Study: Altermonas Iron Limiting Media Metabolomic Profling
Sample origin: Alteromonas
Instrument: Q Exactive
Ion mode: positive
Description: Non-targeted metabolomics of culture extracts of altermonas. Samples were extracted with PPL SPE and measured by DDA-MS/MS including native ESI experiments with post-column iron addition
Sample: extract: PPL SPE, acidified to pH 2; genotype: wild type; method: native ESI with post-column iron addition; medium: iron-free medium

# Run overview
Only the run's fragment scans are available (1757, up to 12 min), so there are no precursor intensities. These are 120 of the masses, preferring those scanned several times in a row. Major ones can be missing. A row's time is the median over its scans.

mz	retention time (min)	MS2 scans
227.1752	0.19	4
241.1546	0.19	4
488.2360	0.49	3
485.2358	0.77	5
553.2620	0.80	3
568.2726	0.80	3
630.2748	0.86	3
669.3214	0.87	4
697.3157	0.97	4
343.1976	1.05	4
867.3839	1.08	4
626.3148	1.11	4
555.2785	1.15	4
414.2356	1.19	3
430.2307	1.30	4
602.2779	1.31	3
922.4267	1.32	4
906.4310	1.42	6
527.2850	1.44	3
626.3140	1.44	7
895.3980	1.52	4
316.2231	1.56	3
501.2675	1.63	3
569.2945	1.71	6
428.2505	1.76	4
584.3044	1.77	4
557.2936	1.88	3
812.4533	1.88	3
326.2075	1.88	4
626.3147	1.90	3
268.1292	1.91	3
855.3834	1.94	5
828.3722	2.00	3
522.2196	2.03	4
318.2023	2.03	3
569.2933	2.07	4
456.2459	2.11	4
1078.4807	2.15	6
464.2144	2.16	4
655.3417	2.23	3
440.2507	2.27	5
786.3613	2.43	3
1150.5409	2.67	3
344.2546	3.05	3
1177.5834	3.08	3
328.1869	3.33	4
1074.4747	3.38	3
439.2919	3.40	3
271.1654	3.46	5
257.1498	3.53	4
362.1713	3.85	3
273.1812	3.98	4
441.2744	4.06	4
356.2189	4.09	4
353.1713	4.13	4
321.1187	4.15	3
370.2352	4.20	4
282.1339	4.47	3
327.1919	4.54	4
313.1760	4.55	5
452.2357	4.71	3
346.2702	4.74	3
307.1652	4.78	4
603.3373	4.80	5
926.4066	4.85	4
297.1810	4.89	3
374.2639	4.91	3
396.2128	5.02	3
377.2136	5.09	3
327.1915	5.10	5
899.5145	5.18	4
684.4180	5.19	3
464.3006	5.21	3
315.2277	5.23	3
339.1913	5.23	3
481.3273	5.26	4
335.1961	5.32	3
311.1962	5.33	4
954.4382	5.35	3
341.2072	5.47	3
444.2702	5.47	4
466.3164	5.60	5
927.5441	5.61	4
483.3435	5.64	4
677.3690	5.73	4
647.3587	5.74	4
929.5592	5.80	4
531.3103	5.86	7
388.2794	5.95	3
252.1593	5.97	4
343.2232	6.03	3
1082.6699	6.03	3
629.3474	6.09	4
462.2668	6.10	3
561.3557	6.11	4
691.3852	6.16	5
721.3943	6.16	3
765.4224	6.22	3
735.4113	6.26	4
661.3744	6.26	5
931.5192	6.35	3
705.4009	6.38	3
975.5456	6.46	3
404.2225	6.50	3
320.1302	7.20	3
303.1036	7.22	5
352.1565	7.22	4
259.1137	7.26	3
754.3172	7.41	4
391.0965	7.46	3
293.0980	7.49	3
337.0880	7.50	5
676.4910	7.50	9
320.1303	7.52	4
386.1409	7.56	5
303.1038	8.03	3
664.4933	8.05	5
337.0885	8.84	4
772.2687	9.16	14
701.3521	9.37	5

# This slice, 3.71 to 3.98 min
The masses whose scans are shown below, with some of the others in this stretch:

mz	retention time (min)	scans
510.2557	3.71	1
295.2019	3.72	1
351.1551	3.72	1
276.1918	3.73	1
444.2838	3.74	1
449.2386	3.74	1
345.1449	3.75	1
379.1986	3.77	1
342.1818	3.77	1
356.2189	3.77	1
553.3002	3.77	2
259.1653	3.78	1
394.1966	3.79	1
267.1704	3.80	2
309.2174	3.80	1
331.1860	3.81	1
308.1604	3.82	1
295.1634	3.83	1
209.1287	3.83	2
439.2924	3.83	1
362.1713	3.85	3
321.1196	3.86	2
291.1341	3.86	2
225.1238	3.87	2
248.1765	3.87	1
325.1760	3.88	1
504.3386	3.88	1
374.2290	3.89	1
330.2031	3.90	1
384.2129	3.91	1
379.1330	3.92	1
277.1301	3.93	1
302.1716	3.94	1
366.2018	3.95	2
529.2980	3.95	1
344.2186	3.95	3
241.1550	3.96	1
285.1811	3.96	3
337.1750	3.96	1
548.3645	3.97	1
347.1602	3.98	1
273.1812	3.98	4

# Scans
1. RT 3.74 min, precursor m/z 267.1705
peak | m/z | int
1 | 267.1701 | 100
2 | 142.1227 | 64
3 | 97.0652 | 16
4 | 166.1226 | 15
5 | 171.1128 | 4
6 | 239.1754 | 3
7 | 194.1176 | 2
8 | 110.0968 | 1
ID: Ion formula C14H23N2O3+; adduct and structure open.
Peaks: 97.0652 C6H9O+; 142.1227 C8H16NO+; 166.1226 C10H16NO+; 171.1128 C8H15N2O2+ loss of C6H8O; 239.1754 C13H23N2O2+ loss of CO; 267.1701 C14H23N2O3+ (precursor)

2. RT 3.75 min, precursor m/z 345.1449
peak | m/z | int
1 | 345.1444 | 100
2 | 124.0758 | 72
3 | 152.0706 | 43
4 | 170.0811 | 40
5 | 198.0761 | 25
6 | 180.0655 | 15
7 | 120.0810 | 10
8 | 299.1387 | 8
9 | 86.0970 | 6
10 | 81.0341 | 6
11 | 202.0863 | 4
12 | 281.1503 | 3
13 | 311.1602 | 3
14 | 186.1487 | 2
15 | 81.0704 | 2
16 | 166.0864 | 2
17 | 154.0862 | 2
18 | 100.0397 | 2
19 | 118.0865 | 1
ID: Best ion formula, uncertain: C18H21N2O5+. Likely class: Carboxylic acids and derivatives.
Peaks: 81.0341 C5H5O+; 86.0970 C5H12N+; 120.0810 C8H10N+; 124.0758 C7H10NO+; 152.0706 C8H10NO2+; 170.0811 C8H12NO3+; 180.0655 C9H10NO3+; 198.0761 C9H12NO4+; 202.0863 C12H12NO2+; 299.1387 C17H19N2O3+ loss of CH2O2; 345.1444 C18H21N2O5+ (precursor)

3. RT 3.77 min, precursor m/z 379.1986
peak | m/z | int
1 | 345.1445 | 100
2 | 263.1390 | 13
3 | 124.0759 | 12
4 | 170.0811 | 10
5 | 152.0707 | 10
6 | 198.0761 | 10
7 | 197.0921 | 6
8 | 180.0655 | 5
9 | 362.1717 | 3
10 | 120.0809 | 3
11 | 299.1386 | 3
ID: Best ion formula, uncertain: C18H27N4O5+. Another ion of the same compound would help confirm this. Some main peaks are unassigned, so the spectrum may be mixed.

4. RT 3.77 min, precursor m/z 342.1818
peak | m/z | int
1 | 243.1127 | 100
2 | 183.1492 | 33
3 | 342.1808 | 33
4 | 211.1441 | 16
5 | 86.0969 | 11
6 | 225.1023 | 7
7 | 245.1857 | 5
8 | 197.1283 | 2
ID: Ion C19H24N3O3+, likely [M+H]+ of C19H23N3O3; structure open.
Peaks: 86.0969 C5H12N+; 183.1492 C10H19N2O+; 211.1441 C11H19N2O2+; 225.1023 C14H13N2O+; 243.1127 C14H15N2O2+ loss of C5H9NO; 342.1808 C19H24N3O3+ (precursor)

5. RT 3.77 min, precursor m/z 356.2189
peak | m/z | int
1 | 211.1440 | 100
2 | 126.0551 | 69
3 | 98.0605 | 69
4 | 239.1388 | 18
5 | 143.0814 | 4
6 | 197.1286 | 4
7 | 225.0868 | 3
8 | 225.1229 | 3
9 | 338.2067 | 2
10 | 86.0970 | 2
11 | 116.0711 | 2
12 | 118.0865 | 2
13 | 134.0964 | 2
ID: Ion C17H30N3O5+, likely [M+H]+ of C17H29N3O5; structure open. Likely class: Carboxylic acids and derivatives.
Structure candidates for C17H29N3O5 [M+H]+, most likely first: CCC(C)C(NC(=O)C1CCCN1C=O)C(=O)NC(C(=O)O)C(C)C (in silico) 0.09; CC(C)CC(NC(=O)C1CCCN1C=O)C(=O)NC(C(=O)O)C(C)C (in silico) 0.05; none of these 0.86
Peaks: 98.0605 C5H8NO+; 126.0551 C6H8NO2+; 143.0814 C6H11N2O2+; 211.1440 C11H19N2O2+; 239.1388 C12H19N2O3+

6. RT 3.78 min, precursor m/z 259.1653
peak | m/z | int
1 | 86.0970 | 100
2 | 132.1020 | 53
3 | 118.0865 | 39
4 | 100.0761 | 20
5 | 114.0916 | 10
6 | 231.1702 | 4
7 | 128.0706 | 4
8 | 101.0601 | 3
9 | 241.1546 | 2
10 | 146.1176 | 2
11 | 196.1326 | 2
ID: Ion C12H23N2O4+, likely [M+H]+ of C12H22N2O4; structure open. Likely class: Carboxylic acids and derivatives.
Peaks: 86.0970 C5H12N+; 100.0761 C5H10NO+; 114.0916 C6H12NO+; 118.0865 C5H12NO2+; 132.1020 C6H14NO2+; 231.1702 C11H23N2O3+ loss of CO

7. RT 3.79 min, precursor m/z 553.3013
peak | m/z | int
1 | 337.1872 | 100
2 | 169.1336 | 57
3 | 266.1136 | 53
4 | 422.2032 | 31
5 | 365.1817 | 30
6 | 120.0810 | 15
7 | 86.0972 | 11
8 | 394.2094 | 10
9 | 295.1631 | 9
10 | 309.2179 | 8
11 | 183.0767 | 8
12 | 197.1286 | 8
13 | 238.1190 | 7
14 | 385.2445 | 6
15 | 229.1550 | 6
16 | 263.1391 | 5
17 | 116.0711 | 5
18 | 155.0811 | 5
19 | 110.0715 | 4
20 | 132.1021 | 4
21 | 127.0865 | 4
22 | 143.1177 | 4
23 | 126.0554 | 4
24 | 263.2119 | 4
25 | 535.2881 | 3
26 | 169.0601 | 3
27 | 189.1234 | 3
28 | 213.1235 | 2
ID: Ion C25H41N6O8+, likely [M+H]+ of C25H40N6O8; structure open. Likely class: Polypeptides.
Peaks: 86.0972 C5H12N+; 116.0711 C5H10NO2+; 120.0810 C8H10N+; 155.0811 C7H11N2O2+; 169.1336 C9H17N2O+; 183.0767 C8H11N2O3+; 197.1286 C10H17N2O2+; 229.1550 C11H21N2O3+; 238.1190 C11H16N3O3+; 263.1391 C14H19N2O3+; 266.1136 C12H16N3O4+; 309.2179 C17H29N2O3+; 365.1817 C17H25N4O5+; 385.2445 C18H33N4O5+; 394.2094 C18H28N5O5+; 422.2032 C19H28N5O6+

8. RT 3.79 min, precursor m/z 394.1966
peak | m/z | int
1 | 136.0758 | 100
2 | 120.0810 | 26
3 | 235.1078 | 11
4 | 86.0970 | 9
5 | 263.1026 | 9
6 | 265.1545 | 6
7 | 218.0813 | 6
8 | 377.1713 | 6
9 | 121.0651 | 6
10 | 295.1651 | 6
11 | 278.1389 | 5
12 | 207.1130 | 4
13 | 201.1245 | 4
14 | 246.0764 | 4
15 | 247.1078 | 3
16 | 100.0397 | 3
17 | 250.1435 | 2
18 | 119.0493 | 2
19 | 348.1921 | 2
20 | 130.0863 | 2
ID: Ion C19H28N3O6+, likely [M+H]+ of C19H27N3O6; structure open.
Peaks: 86.0970 C5H12N+; 120.0810 C8H10N+; 121.0651 C8H9O+; 136.0758 C8H10NO+; 201.1245 C9H17N2O3+; 207.1130 C11H15N2O2+; 218.0813 C12H12NO3+; 235.1078 C12H15N2O3+; 263.1026 C13H15N2O4+; 265.1545 C14H21N2O3+; 278.1389 C15H20NO4+; 295.1651 C15H23N2O4+ loss of C4H5NO2; 377.1713 C19H25N2O6+ loss of NH3

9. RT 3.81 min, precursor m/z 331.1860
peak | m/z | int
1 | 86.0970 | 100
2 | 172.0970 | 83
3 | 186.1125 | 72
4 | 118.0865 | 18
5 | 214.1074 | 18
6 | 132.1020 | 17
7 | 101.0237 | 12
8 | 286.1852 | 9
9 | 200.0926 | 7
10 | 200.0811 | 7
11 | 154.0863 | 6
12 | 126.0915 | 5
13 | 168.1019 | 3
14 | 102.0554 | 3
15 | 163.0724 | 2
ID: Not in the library, but it fragments like 2-(3-carboxypropanoylamino)-3-methylpentanoic acid (CCC(C)C(NC(=O)CCC(=O)O)C(=O)O) offset by +99.0684 = +C5H9NO. Ion C15H27N2O6+, neutral C15H26N2O6. The formula is firmer than the structure.
Peaks: 86.0970 C5H12N+; 101.0237 C4H5O3+; 132.1020 C6H14NO2+; 154.0863 C8H12NO2+; 168.1019 C9H14NO2+; 172.0970 C8H14NO3+; 186.1125 C9H16NO3+; 200.0926 C9H14NO4+; 214.1074 C10H16NO4+

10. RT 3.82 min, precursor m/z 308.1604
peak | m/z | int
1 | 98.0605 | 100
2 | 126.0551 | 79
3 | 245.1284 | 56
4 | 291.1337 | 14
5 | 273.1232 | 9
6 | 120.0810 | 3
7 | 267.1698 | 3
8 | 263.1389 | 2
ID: Ion formula C15H22N3O4+; adduct and structure open. Likely class: Carboxylic acids and derivatives.
Peaks: 98.0605 C5H8NO+; 126.0551 C6H8NO2+; 245.1284 C14H17N2O2+ loss of CH5NO2; 273.1232 C15H17N2O3+ loss of H2O + NH3; 291.1337 C15H19N2O4+ loss of NH3

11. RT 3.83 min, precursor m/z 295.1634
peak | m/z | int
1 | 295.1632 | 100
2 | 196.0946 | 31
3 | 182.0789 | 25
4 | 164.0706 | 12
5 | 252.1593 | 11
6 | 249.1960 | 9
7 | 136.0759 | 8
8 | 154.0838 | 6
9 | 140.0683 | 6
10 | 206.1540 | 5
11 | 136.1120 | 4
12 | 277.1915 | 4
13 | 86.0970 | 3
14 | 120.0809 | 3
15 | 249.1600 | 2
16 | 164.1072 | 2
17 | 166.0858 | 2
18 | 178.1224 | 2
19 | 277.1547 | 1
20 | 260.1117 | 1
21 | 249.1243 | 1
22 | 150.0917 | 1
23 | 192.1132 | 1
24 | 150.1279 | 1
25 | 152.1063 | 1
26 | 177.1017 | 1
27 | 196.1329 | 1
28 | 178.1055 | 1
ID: Ion C13H24N2NaO4+, likely [M+Na]+ of C13H24N2O4; structure open. Likely class: Carboxylic acids and derivatives.
Peaks: 86.0970 C5H12N+; 120.0809 C8H10N+; 136.0759 C8H10NO+; 136.1120 C9H14N+; 140.0683 C5H11NNaO2+; 150.0917 C9H12NO+; 150.1279 C10H16N+; 154.0838 C6H13NNaO2+; 164.1072 C10H14NO+; 166.0858 C9H12NO2+; 178.1224 C11H16NO+; 182.0789 C7H13NNaO3+; 196.0946 C8H15NNaO3+ loss of C5H9NO; 206.1540 C13H20NO+; 295.1632 C13H24N2NaO4+ (precursor)

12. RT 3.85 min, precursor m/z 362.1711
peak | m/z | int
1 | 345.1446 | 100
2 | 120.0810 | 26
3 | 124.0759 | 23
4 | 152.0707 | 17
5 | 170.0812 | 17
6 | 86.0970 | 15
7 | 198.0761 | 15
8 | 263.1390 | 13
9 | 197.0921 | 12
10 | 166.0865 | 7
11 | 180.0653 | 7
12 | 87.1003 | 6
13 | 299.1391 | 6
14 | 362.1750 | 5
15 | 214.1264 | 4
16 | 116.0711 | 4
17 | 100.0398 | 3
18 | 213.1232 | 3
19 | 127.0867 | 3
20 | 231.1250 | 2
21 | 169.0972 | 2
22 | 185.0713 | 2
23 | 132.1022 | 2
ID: Ion C18H24N3O5+, likely [M+H]+ of C18H23N3O5; structure open. Likely class: Carboxylic acids and derivatives.
Structure candidates for C18H23N3O5 [M+H]+, most likely first: NC(=O)CCC(=O)N1CCCC1C(=O)NC(Cc1ccccc1)C(=O)O (in silico) 0.22; none of these 0.78
Peaks: 86.0970 C5H12N+; 120.0810 C8H10N+; 124.0759 C7H10NO+; 152.0707 C8H10NO2+; 166.0865 C9H12NO2+; 170.0812 C8H12NO3+; 180.0653 C9H10NO3+; 197.0921 C9H13N2O3+; 198.0761 C9H12NO4+; 263.1390 C14H19N2O3+ loss of C4H5NO2; 299.1391 C17H19N2O3+ loss of CH5NO2; 345.1446 C18H21N2O5+ loss of NH3; 362.1750 C18H24N3O5+ (precursor)

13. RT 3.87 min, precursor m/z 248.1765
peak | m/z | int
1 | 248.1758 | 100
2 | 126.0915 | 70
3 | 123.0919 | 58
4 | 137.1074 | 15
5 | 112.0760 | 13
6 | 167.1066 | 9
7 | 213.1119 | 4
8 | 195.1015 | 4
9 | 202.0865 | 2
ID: Ion formula C14H22N3O+; adduct and structure open.
Peaks: 112.0760 C6H10NO+; 123.0919 C7H11N2+; 126.0915 C7H12NO+; 137.1074 C8H13N2+; 248.1758 C14H22N3O+ (precursor)

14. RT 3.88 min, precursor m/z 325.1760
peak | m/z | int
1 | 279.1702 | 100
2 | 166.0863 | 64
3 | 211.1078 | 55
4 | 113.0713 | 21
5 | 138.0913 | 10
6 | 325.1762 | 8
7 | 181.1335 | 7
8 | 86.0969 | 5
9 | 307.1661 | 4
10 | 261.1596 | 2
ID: Ion C16H25N2O5+, likely [M+H]+ of C16H24N2O5; structure open. Likely class: Carboxylic acids and derivatives.
Peaks: 86.0969 C5H12N+; 113.0713 C5H9N2O+; 138.0913 C8H12NO+; 166.0863 C9H12NO2+; 181.1335 C10H17N2O+; 211.1078 C10H15N2O3+; 279.1702 C15H23N2O3+ loss of CH2O2; 325.1762 C16H25N2O5+ (precursor)

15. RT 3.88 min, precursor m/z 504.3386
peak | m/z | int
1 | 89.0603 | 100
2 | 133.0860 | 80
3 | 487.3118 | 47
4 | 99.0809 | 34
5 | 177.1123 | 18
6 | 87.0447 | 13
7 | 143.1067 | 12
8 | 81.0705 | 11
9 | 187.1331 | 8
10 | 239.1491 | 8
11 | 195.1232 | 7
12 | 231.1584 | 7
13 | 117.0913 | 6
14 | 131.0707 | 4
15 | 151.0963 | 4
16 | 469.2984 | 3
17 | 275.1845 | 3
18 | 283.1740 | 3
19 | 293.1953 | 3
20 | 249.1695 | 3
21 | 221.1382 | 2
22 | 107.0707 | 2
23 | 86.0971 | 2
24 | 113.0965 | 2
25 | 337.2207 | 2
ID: Ion C22H50NO11+, likely [M+NH4]+ of C22H46O11; structure open. Likely class: Organooxygen compounds.
Peaks: 81.0705 C6H9+; 87.0447 C4H7O2+; 89.0603 C4H9O2+; 99.0809 C6H11O+; 117.0913 C6H13O2+; 131.0707 C6H11O3+; 133.0860 C6H13O3+; 143.1067 C8H15O2+; 177.1123 C8H17O4+; 187.1331 C10H19O3+; 195.1232 C8H19O5+; 231.1584 C12H23O4+; 239.1491 C10H23O6+; 487.3118 C22H47O11+ loss of NH3

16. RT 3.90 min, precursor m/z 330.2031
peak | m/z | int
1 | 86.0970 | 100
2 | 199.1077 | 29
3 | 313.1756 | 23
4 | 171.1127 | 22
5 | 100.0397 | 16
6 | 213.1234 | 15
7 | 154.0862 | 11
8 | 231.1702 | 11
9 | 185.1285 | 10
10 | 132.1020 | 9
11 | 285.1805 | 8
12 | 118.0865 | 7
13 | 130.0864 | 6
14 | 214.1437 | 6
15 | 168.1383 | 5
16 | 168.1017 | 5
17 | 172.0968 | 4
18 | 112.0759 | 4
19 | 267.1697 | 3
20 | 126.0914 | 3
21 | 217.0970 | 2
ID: Ion C15H28N3O5+, likely [M+H]+ of C15H27N3O5; structure open.
Peaks: 86.0970 C5H12N+; 100.0397 C4H6NO2+; 118.0865 C5H12NO2+; 130.0864 C6H12NO2+; 132.1020 C6H14NO2+; 154.0862 C8H12NO2+; 168.1017 C9H14NO2+; 168.1383 C10H18NO+; 171.1127 C8H15N2O2+; 185.1285 C9H17N2O2+; 199.1077 C9H15N2O3+; 213.1234 C10H17N2O3+; 214.1437 C11H20NO3+; 231.1702 C11H23N2O3+ loss of C4H5NO2; 285.1805 C14H25N2O4+ loss of CH3NO; 313.1756 C15H25N2O5+ loss of NH3

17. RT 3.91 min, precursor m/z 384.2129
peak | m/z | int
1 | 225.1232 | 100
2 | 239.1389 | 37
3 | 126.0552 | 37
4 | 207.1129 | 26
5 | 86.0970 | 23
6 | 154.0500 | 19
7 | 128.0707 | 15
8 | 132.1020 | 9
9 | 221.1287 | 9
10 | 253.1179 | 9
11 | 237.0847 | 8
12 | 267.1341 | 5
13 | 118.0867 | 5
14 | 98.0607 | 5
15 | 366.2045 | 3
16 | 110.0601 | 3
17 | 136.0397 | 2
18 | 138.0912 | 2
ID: Ranked ion formulas (unconfirmed): C18H30N3O6+ 0.88. The first would be C18H29N3O6 as [M+H]+. Assuming C18H30N3O6+: assigned ions: 267.1341 C13H19N2O4+, 253.1179 C12H17N2O4+, 239.1389 C12H19N2O3+, 225.1232 C11H17N2O3+, 221.1287 C12H17N2O2+, 207.1129 C11H15N2O2+, 154.0500 C7H8NO3+, 132.1020 C6H14NO2+, 128.0707 C6H10NO2+, 126.0552 C6H8NO2+, 118.0867 C5H12NO2+, 98.0607 C5H8NO+, 86.0970 C5H12N+. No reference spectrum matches.

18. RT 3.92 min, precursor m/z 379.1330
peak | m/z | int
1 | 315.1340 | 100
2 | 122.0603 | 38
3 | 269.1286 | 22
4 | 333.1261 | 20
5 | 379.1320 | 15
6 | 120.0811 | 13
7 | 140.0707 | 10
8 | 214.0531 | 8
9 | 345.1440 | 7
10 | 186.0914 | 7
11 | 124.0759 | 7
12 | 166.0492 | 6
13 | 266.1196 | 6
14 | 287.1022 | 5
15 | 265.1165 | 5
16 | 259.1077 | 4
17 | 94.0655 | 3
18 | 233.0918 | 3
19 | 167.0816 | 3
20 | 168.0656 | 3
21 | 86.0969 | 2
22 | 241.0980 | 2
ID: Precursor loses CH2O2 to 333.1261. Ranked ion formulas (unconfirmed): C18H23N2O5S+ 0.74. The first would be C18H22N2O5S as [M+H]+. Assuming C18H23N2O5S+: peaks explained: 345.1440 C18H21N2O5+, 333.1261 C17H21N2O3S+, 315.1340 C17H19N2O4+, 287.1022 C15H15N2O4+, 269.1286 C16H17N2O2+, 214.0531 C9H12NO3S+, 186.0914 C12H12NO+, 166.0492 C8H8NO3+, 140.0707 C7H10NO2+, 124.0759 C7H10NO+, 122.0603 C7H8NO+, 120.0811 C8H10N+. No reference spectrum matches.

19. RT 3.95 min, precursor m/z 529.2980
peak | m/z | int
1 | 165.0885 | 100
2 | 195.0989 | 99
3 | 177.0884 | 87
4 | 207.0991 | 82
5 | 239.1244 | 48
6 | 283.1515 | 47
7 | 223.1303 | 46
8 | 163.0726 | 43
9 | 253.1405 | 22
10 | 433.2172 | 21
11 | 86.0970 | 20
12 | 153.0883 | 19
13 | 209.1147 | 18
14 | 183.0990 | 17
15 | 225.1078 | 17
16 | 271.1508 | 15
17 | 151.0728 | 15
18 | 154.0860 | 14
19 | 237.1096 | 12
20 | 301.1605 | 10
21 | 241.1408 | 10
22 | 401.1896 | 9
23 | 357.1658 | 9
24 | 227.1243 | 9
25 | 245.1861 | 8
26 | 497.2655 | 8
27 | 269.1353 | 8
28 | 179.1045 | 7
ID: Fragments with one fitting formula: 86.0970 C5H12N+. Often a marker: 86.0970 (leucine or isoleucine immonium); isomers are possible. No formula scored well. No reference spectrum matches.

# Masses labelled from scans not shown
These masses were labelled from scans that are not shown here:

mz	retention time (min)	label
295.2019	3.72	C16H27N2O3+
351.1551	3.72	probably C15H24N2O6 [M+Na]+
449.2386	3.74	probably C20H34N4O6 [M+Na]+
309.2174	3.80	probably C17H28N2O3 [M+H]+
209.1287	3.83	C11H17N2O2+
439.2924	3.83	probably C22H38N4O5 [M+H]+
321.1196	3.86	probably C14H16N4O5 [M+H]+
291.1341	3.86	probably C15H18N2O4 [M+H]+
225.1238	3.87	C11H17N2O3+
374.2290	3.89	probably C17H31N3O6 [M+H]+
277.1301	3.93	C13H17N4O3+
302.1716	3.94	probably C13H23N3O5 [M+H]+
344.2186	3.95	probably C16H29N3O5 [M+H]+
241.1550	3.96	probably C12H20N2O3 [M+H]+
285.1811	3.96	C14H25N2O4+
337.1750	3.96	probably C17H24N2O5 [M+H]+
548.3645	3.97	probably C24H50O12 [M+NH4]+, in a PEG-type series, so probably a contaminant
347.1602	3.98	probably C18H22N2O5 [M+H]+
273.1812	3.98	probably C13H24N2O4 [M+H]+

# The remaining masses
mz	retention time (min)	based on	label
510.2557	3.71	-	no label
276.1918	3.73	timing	probably [M+NH4]+ of the molecule that gives 259.1653 (C12H22N2O4)
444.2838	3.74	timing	probably [M+NH4]+ of the molecule that gives 449.2386 (C20H34N4O6)
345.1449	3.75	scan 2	tentatively C18H21N2O5+
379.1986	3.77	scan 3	tentatively C18H27N4O5+ (the spectrum may be mixed)
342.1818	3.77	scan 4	probably C19H23N3O3 [M+H]+
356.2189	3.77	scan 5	probably C17H29N3O5 [M+H]+
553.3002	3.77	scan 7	probably C25H40N6O8 [M+H]+
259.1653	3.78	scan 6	probably C12H22N2O4 [M+H]+
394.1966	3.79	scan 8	probably C19H27N3O6 [M+H]+
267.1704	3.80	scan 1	C14H23N2O3+
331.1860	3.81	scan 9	C15H27N2O6+
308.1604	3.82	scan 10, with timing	probably [M+NH4]+ of the molecule that gives 291.1341 (C15H18N2O4)
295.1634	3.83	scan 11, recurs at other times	probably C13H24N2O4 [M+Na]+ (perhaps background, or a peak's tail)
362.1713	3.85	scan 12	probably C18H23N3O5 [M+H]+
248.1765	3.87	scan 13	C14H22N3O+
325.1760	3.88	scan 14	probably C16H24N2O5 [M+H]+
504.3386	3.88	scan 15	probably C22H46O11 [M+NH4]+, in a PEG-type series, so probably a contaminant
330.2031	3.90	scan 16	probably C15H27N3O5 [M+H]+
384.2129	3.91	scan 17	no label
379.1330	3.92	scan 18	no label
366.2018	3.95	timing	probably [M+Na]+ of the molecule that gives 344.2186 (C16H29N3O5)
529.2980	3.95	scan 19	no label

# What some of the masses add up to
- At 3.74 min, 2 masses probably come from one molecule, C20H34N4O6: 449.2386 [M+Na]+ and 444.2838 [M+NH4]+.
- At 3.78 min, 2 masses probably come from one molecule, C12H22N2O4: 259.1653 [M+H]+ and 276.1918 [M+NH4]+.
- At 3.86 min, 2 masses probably come from one molecule, C15H18N2O4: 291.1341 [M+H]+ and 308.1604 [M+NH4]+.
- At 3.95 min, 2 masses probably come from one molecule, C16H29N3O5: 344.2186 [M+H]+ and 366.2018 [M+Na]+.